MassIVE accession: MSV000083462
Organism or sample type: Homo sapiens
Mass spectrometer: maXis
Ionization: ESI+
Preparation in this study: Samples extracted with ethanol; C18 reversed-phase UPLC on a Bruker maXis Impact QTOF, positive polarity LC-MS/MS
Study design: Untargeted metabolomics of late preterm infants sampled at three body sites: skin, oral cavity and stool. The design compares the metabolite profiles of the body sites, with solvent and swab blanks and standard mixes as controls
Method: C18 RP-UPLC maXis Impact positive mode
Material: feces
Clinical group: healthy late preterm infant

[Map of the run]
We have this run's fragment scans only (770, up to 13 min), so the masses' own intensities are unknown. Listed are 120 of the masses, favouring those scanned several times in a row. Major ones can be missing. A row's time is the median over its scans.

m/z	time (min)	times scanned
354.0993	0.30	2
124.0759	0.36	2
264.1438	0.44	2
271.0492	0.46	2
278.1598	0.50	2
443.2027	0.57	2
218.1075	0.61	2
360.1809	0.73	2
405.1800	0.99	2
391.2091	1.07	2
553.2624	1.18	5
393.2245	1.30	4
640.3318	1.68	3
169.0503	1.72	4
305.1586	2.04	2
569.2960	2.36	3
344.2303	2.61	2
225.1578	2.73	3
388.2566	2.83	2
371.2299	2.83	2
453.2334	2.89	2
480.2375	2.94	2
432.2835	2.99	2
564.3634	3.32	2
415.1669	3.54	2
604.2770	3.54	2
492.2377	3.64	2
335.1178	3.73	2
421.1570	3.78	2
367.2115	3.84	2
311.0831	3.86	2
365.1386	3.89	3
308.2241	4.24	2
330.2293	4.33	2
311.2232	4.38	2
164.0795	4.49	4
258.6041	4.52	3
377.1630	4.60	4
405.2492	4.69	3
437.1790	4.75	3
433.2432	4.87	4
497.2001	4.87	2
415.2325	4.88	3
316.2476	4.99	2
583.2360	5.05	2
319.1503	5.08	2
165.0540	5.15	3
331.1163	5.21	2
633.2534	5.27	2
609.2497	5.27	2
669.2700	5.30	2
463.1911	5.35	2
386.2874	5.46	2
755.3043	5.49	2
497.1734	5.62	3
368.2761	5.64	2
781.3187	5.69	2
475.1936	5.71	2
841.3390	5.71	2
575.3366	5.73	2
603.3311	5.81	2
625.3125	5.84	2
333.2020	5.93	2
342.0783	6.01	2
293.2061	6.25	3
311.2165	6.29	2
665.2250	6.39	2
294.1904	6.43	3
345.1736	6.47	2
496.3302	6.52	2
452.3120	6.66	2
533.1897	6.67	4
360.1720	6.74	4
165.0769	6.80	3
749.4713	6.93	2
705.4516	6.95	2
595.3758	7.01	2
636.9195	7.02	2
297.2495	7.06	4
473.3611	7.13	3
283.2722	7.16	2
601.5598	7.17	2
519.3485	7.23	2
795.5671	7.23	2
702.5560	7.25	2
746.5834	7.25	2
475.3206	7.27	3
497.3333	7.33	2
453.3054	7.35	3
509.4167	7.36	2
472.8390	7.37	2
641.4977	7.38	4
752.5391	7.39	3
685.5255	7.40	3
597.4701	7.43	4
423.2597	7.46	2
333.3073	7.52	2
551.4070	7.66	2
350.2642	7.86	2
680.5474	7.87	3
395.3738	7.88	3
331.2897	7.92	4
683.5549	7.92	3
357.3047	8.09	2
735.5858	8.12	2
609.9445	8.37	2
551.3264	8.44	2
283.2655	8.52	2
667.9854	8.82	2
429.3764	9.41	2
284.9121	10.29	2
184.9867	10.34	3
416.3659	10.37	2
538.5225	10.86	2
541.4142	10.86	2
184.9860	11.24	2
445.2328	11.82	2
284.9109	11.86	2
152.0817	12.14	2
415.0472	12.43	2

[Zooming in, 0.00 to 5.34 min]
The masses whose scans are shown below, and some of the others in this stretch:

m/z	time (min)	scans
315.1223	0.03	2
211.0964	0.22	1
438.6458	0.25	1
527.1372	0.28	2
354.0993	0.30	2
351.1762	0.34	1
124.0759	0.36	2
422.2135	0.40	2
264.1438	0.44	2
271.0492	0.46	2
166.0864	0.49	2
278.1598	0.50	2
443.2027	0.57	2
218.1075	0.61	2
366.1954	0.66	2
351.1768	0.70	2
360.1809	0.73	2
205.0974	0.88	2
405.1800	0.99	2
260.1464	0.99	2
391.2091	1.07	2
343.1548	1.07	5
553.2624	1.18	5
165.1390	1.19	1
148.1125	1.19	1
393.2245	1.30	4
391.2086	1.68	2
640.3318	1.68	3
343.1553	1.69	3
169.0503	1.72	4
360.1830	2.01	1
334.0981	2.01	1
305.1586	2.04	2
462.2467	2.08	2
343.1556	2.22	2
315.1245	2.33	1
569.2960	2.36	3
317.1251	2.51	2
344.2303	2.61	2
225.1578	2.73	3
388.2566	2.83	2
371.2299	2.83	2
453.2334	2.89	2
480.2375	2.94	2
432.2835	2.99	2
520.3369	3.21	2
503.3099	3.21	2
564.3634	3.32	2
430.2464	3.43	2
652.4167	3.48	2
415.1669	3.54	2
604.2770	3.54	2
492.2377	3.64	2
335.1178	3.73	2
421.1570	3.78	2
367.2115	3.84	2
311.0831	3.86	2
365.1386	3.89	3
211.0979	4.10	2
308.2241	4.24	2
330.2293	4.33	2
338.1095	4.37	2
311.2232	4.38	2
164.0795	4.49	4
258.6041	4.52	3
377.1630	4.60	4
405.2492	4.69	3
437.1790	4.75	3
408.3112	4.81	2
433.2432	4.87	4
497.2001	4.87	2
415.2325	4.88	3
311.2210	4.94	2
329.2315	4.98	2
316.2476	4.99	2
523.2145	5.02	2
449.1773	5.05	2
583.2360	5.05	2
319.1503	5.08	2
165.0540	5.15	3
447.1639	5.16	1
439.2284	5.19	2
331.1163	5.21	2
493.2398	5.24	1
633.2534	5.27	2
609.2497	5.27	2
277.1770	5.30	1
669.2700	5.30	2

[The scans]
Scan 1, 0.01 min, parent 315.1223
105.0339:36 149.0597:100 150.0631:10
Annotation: Likely Diethylene glycol dibenzoate, O=C(OCCOCCOC(=O)c1ccccc1)c1ccccc1 (C18H18O5, [M+H]+). This scan alone may not settle the call.
Chance of each structure for C18H18O5 [M+H]+: Diethylene glycol dibenzoate, O=C(OCCOCCOC(=O)c1ccccc1)c1ccccc1 (0.74); not listed (0.26)
Assigned peaks: m/z 105.0339 C7H5O+ benzoyl; m/z 149.0597 C9H9O2+

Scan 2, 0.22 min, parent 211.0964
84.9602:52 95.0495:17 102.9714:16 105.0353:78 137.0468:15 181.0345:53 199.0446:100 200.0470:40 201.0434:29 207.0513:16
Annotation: The ion is C11H15O4+. Some main peaks are unassigned, so the spectrum may be mixed.

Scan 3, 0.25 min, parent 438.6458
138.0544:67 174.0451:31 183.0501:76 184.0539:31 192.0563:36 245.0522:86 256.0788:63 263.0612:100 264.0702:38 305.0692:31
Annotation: Unknown.

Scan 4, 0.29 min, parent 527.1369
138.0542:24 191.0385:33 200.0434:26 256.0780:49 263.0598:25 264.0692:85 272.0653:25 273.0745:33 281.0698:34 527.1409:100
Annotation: Possibly a dimer of the ion at 264.0692. Ranked ion formulas (unconfirmed): C22H27N2O11S+, score 0.08.

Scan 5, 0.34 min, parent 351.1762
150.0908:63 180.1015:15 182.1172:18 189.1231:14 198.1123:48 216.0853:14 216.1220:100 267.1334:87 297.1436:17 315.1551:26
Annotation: Ion C14H27N2O8+, likely [M+H]+ of C14H26N2O8; structure open.
Assigned peaks: m/z 180.1015 C10H14NO2+; m/z 182.1172 C10H16NO2+; m/z 189.1231 C8H17N2O3+; m/z 198.1123 C10H16NO3+; m/z 315.1551 C14H23N2O6+ loss of 2 H2O

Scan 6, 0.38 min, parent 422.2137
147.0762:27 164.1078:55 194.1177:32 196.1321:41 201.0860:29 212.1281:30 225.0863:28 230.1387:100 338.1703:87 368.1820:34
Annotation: Ion C17H32N3O9+, likely [M+H]+ of C17H31N3O9; structure open.
Assigned peaks: m/z 147.0762 C5H11N2O3+; m/z 164.1078 C10H14NO+; m/z 194.1177 C11H16NO2+; m/z 196.1321 C6H18N3O4+; m/z 212.1281 C11H18NO3+; m/z 230.1387 C11H20NO4+; m/z 368.1820 C17H26N3O6+ loss of 3 H2O

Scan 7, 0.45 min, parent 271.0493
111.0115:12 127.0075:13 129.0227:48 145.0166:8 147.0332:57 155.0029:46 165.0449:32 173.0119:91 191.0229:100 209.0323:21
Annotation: Likely metal adduct ion.

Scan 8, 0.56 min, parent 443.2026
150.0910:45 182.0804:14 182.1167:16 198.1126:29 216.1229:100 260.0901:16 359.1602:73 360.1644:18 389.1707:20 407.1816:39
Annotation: Ion C20H31N2O9+, likely [M+H]+ of C20H30N2O9; structure open.
Chance of each structure for C20H30N2O9 [M+H]+: CC(C)C(NCC1(O)OCC(O)C(O)C1O)C(=O)NC(Cc1ccc(O)cc1)C(=O)O (0.18); CC(C)C(NCC(=O)C(O)C(O)C(O)CO)C(=O)NC(Cc1ccc(O)cc1)C(=O)O (in silico) (0.10); not listed (0.72)
Assigned peaks: m/z 150.0910 C9H12NO+; m/z 198.1126 C10H16NO3+; m/z 216.1229 C10H18NO4+; m/z 407.1816 C20H27N2O7+ loss of 2 H2O

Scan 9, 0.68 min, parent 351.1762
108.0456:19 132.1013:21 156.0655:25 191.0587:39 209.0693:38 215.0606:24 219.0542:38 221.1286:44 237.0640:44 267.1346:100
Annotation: Ion C14H27N2O8+, likely [M+H]+ of C14H26N2O8; structure open.
Assigned peaks: m/z 108.0456 C6H6NO+; m/z 132.1013 C6H14NO2+; m/z 156.0655 C7H10NO3+; m/z 221.1286 C12H17N2O2+; m/z 237.0640 C8H13O8+; m/z 267.1346 C13H19N2O4+

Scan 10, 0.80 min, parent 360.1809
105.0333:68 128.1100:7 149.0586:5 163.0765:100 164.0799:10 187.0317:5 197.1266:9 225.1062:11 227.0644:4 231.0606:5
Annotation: The ion is C20H26NO5+. This scan alone may not settle the call.
Assigned peaks: m/z 105.0333 C7H5O+; m/z 163.0765 C10H11O2+

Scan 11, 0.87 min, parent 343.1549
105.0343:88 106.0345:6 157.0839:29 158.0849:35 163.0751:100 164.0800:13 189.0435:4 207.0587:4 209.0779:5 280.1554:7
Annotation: Tentatively Di(propylene glycol) dibenzoate, CC(COCC(C)OC(=O)c1ccccc1)OC(=O)c1ccccc1 or a related isomer (C20H22O5, [M+H]+).
Chance of each structure for C20H22O5 [M+H]+: Di(propylene glycol) dibenzoate, CC(COCC(C)OC(=O)c1ccccc1)OC(=O)c1ccccc1 (0.31); 2-(2-benzoyloxypropoxy)propyl benzoate, CC(COC(=O)c1ccccc1)OCC(C)OC(=O)c1ccccc1 (0.18); 3-(3-benzoyloxypropoxy)propyl benzoate, O=C(OCCCOCCCOC(=O)c1ccccc1)c1ccccc1 (0.11); not listed (0.40)
Assigned peaks: m/z 105.0343 C7H5O+; m/z 163.0751 C10H11O2+

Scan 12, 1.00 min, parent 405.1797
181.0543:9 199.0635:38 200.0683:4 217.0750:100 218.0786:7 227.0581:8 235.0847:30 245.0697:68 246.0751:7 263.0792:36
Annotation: Ranked ion formulas (unconfirmed): C19H25N4O6+, score 0.25.

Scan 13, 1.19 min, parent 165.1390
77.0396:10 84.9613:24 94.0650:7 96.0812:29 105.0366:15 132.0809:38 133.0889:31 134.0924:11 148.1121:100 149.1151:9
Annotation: Ion C10H17N2+, likely [M+H]+ of C10H16N2; structure open.
Assigned peaks: m/z 77.0396 C6H5+ loss of C4H12N2; m/z 94.0650 C6H8N+ loss of C4H9N; m/z 96.0812 C6H10N+ loss of C4H7N; m/z 148.1121 C10H14N+ loss of NH3

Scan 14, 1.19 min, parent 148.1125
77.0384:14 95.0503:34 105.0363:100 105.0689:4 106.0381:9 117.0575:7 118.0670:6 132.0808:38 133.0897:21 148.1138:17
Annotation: Elutes with scan 13, and the two masses fit one molecule, C10H16N2, as [M+H]+ there and [M+H-NH3]+ here. So this ion is probably C10H14N+.

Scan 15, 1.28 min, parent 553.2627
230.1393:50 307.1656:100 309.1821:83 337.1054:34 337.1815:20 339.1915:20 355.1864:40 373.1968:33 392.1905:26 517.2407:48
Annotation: Ion formula probably C23H41N2O13+.
Assigned peaks: m/z 230.1393 C11H20NO4+; m/z 309.1821 C16H25N2O4+; m/z 392.1905 C17H30NO9+; m/z 517.2407 C23H37N2O11+ loss of 2 H2O

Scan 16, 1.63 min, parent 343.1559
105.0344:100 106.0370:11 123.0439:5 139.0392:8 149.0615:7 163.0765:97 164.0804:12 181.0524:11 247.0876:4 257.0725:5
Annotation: [M+H]+ of C20H22O5; best candidate, uncertain: Di(propylene glycol) dibenzoate, CC(COCC(C)OC(=O)c1ccccc1)OC(=O)c1ccccc1.
Chance of each structure for C20H22O5 [M+H]+: Di(propylene glycol) dibenzoate, CC(COCC(C)OC(=O)c1ccccc1)OC(=O)c1ccccc1 (0.59); 2-(2-benzoyloxypropoxy)propyl benzoate, CC(COC(=O)c1ccccc1)OCC(C)OC(=O)c1ccccc1 (0.11); 3-(3-benzoyloxypropoxy)propyl benzoate, O=C(OCCCOCCCOC(=O)c1ccccc1)c1ccccc1 (0.10); 2-(1-benzoyloxypropan-2-yloxy)propyl benzoate, CC(COC(=O)c1ccccc1)OC(C)COC(=O)c1ccccc1 (0.09); not listed (0.11)
Assigned peaks: m/z 105.0344 C7H5O+; m/z 123.0439 C7H7O2+; m/z 139.0392 C7H7O3+; m/z 149.0615 C9H9O2+; m/z 163.0765 C10H11O2+; m/z 181.0524 C9H9O4+

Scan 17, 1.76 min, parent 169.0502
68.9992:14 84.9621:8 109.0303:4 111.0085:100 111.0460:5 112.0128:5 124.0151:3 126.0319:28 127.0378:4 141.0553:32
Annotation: [M+H]+ of C8H8O4; best candidate, uncertain: 2,6-Dimethoxyquinone, COC1=CC(=O)C=C(OC)C1=O.
Chance of each structure for C8H8O4 [M+H]+: 2,6-Dimethoxyquinone, COC1=CC(=O)C=C(OC)C1=O (0.60); 2,5-Dimethoxy-1,4-benzoquinone, COC1=CC(=O)C(OC)=CC1=O (0.14); 4,5-dimethoxycyclohexa-3,5-diene-1,2-dione, COC1=CC(=O)C(=O)C=C1OC (0.05); 3,5-dimethoxycyclohexa-3,5-diene-1,2-dione, COC1=CC(=O)C(=O)C(OC)=C1 (0.04); not listed (0.17)
Assigned peaks: m/z 109.0303 C6H5O2+ loss of C2H4O2; m/z 111.0085 C5H3O3+ loss of C3H6O; m/z 111.0460 C6H7O2+ loss of C2H2O2; m/z 141.0553 C7H9O3+ loss of CO

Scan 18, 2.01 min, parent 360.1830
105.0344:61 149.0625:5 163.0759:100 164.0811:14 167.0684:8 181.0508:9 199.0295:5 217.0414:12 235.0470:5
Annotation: [M+NH4]+ of C20H22O5; best candidate, uncertain: Di(propylene glycol) dibenzoate, CC(COCC(C)OC(=O)c1ccccc1)OC(=O)c1ccccc1.
Chance of each structure for C20H22O5 [M+NH4]+: Di(propylene glycol) dibenzoate, CC(COCC(C)OC(=O)c1ccccc1)OC(=O)c1ccccc1 (0.61); 2-(2-benzoyloxypropoxy)propyl benzoate, CC(COC(=O)c1ccccc1)OCC(C)OC(=O)c1ccccc1 (0.14); 2-(1-benzoyloxypropan-2-yloxy)propyl benzoate, CC(COC(=O)c1ccccc1)OC(C)COC(=O)c1ccccc1 (0.06); 3-(3-benzoyloxypropoxy)propyl benzoate, O=C(OCCCOCCCOC(=O)c1ccccc1)c1ccccc1 (0.04); not listed (0.15)
Assigned peaks: m/z 105.0344 C7H5O+; m/z 163.0759 C10H11O2+; m/z 181.0508 C9H9O4+

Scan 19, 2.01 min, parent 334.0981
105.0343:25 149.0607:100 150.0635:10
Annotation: No annotation.

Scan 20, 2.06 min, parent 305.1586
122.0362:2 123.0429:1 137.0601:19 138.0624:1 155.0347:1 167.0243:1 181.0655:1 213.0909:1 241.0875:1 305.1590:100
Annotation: Likely Hexaethylene glycol, OCCOCCOCCOCCOCCOCCO (C12H26O7, [M+Na]+). This ion alone may not settle the call.
Assigned peaks: m/z 137.0601 C8H9O2+; m/z 305.1590 C12H26NaO7+ precursor

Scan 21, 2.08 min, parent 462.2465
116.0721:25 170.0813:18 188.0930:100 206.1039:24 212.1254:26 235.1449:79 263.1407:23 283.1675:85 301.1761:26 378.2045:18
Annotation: Ion C20H36N3O9+, likely [M+H]+ of C20H35N3O9; structure open.
Chance of each structure for C20H35N3O9 [M+H]+: CC(C)CC(NC(=O)C(C)NCC(=O)C(O)C(O)C(O)CO)C(=O)N1CCCC1C(=O)O (in silico) (0.07); CCC(C)C(NC(=O)C(C)NCC(=O)C(O)C(O)C(O)CO)C(=O)N1CCCC1C(=O)O (in silico) (0.05); not listed (0.88)
Assigned peaks: m/z 116.0721 C5H10NO2+; m/z 170.0813 C8H12NO3+; m/z 188.0930 C8H14NO4+; m/z 206.1039 C8H16NO5+; m/z 212.1254 C6H18N3O5+; m/z 235.1449 C13H19N2O2+; m/z 283.1675 C14H23N2O4+; m/z 301.1761 C14H25N2O5+; m/z 378.2045 C19H28N3O5+

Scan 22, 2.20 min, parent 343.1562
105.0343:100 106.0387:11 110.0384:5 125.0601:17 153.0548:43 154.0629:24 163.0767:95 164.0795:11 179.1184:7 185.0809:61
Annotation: Ion C20H23O5+, likely [M+H]+ of C20H22O5; structure open.
Assigned peaks: m/z 105.0343 C7H5O+; m/z 125.0601 C7H9O2+; m/z 153.0548 C8H9O3+; m/z 163.0767 C10H11O2+; m/z 185.0809 C9H13O4+

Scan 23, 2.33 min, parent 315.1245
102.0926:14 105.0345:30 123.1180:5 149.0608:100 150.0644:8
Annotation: [M+H]+ of C18H18O5; best candidate, uncertain: Diethylene glycol dibenzoate, O=C(OCCOCCOC(=O)c1ccccc1)c1ccccc1.
Chance of each structure for C18H18O5 [M+H]+: Diethylene glycol dibenzoate, O=C(OCCOCCOC(=O)c1ccccc1)c1ccccc1 (0.56); not listed (0.44)
Assigned peaks: m/z 105.0345 C7H5O+; m/z 149.0608 C9H9O2+

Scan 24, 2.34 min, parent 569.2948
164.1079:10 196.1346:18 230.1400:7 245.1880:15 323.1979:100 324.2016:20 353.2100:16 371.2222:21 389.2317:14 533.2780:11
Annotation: Precursor loses C6H12O6 to 389.2317, C12H20O10 to 245.1880.

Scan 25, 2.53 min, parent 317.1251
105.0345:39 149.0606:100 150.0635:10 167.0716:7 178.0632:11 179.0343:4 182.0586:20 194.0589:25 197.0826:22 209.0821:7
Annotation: Ion C14H21O8+, likely [M+H]+ of C14H20O8; structure open. This scan alone may not settle the call.
Assigned peaks: m/z 105.0345 C7H5O+; m/z 149.0606 C9H9O2+; m/z 167.0716 C9H11O3+; m/z 197.0826 C10H13O4+; m/z 209.0821 C11H13O4+

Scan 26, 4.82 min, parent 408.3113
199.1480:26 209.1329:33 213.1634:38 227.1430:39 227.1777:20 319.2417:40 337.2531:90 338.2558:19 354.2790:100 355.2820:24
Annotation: Ion C24H42NO4+, likely [M+H]+ of C24H41NO4; structure open. Likely class: Steroids and steroid derivatives.
Chance of each structure for C24H41NO4 [M+H]+: CC(CCC(N)=O)C1CCC2C3C(O)CC4CC(O)CCC4(C)C3CC(O)C12C (0.45); CC(CCC(=O)O)C1CCC2C3C(O)CC4CC(N)CCC4(C)C3CC(O)C12C (0.05); not listed (0.50)
Assigned peaks: m/z 199.1480 C15H19+; m/z 209.1329 C16H17+; m/z 213.1634 C16H21+; m/z 319.2417 C24H31+; m/z 337.2531 C24H33O+

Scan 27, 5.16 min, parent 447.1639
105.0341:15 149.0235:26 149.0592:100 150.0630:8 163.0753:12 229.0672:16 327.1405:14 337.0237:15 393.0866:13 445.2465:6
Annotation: Ion formula probably C23H27O9+. This ion alone may not settle the call.

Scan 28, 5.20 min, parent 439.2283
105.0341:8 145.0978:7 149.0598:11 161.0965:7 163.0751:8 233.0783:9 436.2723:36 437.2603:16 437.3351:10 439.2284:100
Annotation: No annotation.

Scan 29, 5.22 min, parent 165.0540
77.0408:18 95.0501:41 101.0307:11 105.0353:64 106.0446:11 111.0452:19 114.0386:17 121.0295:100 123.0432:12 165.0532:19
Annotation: Ion formula probably C9H9O3+. This scan alone may not settle the call.
Assigned peaks: m/z 95.0501 C6H7O+ loss of C3H2O2; m/z 105.0353 C7H5O+ loss of C2H4O2; m/z 111.0452 C6H7O2+ loss of C3H2O; m/z 121.0295 C7H5O2+ loss of C2H4O

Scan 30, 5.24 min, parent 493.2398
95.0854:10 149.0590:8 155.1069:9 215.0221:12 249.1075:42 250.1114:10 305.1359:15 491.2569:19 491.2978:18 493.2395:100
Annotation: Ion C24H38NaO9+, likely [M+Na]+ of C24H38O9; structure open. This scan alone may not settle the call.
Assigned peaks: m/z 95.0854 C7H11+; m/z 149.0590 C7H10NaO2+; m/z 155.1069 C9H15O2+; m/z 305.1359 C15H22NaO5+; m/z 493.2395 C24H38NaO9+ precursor

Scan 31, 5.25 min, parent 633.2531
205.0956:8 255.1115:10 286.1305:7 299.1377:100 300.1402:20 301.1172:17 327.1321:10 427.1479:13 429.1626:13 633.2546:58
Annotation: Ion formula probably C33H37N4O9+. The call may need more than this one scan.
Assigned peaks: m/z 205.0956 C6H13N4O4+; m/z 286.1305 C13H20NO6+; m/z 301.1172 C11H17N4O6+; m/z 327.1321 C13H19N4O6+; m/z 427.1479 C17H23N4O9+; m/z 633.2546 C33H37N4O9+ precursor

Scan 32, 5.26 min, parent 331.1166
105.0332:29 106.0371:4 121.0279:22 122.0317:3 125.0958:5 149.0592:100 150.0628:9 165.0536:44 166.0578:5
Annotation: Ion C18H19O6+, likely [M+H]+ of C18H18O6; structure open. Likely class: Benzene and substituted derivatives.
Chance of each structure for C18H18O6 [M+H]+: O=C(OCCOCCOC(=O)c1ccc(O)cc1)c1ccccc1 (in silico) (0.16); O=C(OCCOCCOC(=O)c1ccccc1O)c1ccccc1 (in silico) (0.03); not listed (0.81)
Assigned peaks: m/z 105.0332 C7H5O+; m/z 121.0279 C7H5O2+; m/z 125.0958 C8H13O+; m/z 149.0592 C9H9O2+

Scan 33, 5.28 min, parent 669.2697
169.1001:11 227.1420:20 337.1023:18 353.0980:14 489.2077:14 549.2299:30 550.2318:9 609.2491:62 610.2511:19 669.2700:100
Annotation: Precursor loses C2H4O2 to 609.2491, C6H12O6 to 489.2077.

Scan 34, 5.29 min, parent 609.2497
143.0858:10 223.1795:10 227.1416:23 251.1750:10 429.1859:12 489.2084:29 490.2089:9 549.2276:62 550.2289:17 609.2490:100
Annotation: Precursor loses C2H4O2 to 549.2276, C6H12O6 to 429.1859.

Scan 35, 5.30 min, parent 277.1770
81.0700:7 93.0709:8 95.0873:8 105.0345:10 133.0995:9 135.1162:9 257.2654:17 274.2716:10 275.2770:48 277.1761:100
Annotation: Small ions: 95.0873 C7H11+, 93.0709 C7H9+.

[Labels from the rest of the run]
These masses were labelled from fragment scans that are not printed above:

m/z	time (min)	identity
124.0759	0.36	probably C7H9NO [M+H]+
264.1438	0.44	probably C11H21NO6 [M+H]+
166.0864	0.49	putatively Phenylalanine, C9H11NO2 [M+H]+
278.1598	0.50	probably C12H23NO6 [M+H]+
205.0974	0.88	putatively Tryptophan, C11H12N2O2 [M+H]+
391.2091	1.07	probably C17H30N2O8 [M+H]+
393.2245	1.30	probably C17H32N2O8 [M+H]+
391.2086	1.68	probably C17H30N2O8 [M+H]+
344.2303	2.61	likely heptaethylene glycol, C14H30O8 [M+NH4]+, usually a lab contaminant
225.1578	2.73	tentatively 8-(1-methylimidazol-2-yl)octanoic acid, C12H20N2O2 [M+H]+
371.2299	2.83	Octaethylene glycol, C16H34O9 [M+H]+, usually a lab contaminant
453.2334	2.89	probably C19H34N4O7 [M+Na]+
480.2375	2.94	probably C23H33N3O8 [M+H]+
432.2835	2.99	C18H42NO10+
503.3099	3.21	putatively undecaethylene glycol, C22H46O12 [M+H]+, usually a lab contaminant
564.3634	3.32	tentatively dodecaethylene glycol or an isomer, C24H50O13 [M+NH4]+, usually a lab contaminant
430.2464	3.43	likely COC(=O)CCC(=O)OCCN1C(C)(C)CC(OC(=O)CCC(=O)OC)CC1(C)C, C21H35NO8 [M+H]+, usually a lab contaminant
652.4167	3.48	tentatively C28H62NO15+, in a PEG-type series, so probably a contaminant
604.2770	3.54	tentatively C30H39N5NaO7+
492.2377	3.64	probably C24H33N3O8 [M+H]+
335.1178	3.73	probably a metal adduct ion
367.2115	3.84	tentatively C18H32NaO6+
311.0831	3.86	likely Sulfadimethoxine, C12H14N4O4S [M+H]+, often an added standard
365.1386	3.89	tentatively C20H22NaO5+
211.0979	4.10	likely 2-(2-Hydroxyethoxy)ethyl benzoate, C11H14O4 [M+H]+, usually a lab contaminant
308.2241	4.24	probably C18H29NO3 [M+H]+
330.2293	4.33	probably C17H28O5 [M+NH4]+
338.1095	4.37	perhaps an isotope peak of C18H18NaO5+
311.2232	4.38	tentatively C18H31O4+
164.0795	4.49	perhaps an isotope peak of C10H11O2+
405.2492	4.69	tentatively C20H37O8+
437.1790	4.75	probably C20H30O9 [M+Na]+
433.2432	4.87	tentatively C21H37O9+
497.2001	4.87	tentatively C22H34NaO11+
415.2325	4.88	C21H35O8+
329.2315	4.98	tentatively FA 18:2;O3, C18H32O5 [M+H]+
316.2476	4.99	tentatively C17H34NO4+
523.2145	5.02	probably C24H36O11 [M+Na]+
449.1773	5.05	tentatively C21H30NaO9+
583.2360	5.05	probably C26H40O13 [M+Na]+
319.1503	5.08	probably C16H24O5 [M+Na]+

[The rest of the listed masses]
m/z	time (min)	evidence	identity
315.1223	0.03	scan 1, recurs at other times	likely Diethylene glycol dibenzoate, C18H18O5 [M+H]+, usually a lab contaminant (perhaps background, or a peak's tail)
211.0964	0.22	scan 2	probably C11H15O4+ (the spectrum may be mixed)
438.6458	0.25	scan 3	no label
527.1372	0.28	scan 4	no label
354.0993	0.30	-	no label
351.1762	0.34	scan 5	probably C14H26N2O8 [M+H]+
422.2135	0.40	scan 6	probably C17H31N3O9 [M+H]+
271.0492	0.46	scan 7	probably a metal adduct ion
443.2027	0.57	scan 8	probably C20H30N2O9 [M+H]+
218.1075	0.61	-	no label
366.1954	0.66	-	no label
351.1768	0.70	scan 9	probably C14H26N2O8 [M+H]+
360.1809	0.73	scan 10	probably C20H26NO5+
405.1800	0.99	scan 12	no label
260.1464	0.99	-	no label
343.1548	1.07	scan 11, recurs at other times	tentatively Di(propylene glycol) dibenzoate or an isomer, C20H22O5 [M+H]+, usually a lab contaminant (perhaps background, or a peak's tail)
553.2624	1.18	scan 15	tentatively C23H41N2O13+
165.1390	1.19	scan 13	probably C10H16N2 [M+H]+
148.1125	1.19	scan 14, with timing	probably [M+H-NH3]+ of the molecule that gives 165.1390 (C10H16N2)
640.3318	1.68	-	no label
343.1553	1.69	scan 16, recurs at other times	tentatively Di(propylene glycol) dibenzoate, C20H22O5 [M+H]+, usually a lab contaminant (perhaps background, or a peak's tail)
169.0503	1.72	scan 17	tentatively 2,6-Dimethoxyquinone, C8H8O4 [M+H]+
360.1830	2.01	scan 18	tentatively Di(propylene glycol) dibenzoate, C20H22O5 [M+NH4]+, usually a lab contaminant
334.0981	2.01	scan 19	no label
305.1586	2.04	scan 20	likely Hexaethylene glycol, C12H26O7 [M+Na]+, usually a lab contaminant
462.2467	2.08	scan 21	probably C20H35N3O9 [M+H]+
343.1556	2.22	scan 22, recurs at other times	probably C20H22O5 [M+H]+ (perhaps background, or a peak's tail)
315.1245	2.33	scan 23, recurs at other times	tentatively Diethylene glycol dibenzoate, C18H18O5 [M+H]+, usually a lab contaminant (perhaps background, or a peak's tail)
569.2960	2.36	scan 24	no label
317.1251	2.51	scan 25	probably C14H20O8 [M+H]+
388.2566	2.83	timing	probably [M+NH4]+ of the molecule that gives 371.2299 (Octaethylene glycol), usually a lab contaminant
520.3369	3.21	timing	probably [M+NH4]+ of the molecule that gives 503.3099 (putatively undecaethylene glycol), usually a lab contaminant
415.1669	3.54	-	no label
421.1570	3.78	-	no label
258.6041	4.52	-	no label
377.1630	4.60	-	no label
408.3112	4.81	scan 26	probably C24H41NO4 [M+H]+
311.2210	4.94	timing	probably [M+H-H2O]+ of the molecule that gives 329.2315 (tentatively FA 18:2;O3)
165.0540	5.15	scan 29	tentatively C9H9O3+
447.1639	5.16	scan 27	tentatively C23H27O9+
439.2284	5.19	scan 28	no label
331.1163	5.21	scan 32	probably C18H18O6 [M+H]+
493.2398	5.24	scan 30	probably C24H38O9 [M+Na]+
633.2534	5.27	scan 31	tentatively C33H37N4O9+
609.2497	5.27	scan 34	no label
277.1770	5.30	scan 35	no label
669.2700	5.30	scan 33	no label

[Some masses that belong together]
- At 1.19 min, 2 masses probably come from one molecule, C10H16N2: 165.1390 [M+H]+ and 148.1125 [M+H-NH3]+.
- At 2.83 min, 2 masses probably come from one molecule, Octaethylene glycol (C16H34O9), usually a lab contaminant: 371.2299 [M+H]+ and 388.2566 [M+NH4]+.
- At 3.21 min, 2 masses probably come from one molecule, putatively undecaethylene glycol (C22H46O12), usually a lab contaminant: 503.3099 [M+H]+ and 520.3369 [M+NH4]+.
- At 4.98 min, 2 masses probably come from one molecule, tentatively FA 18:2;O3 (C18H32O5): 329.2315 [M+H]+ and 311.2210 [M+H-H2O]+.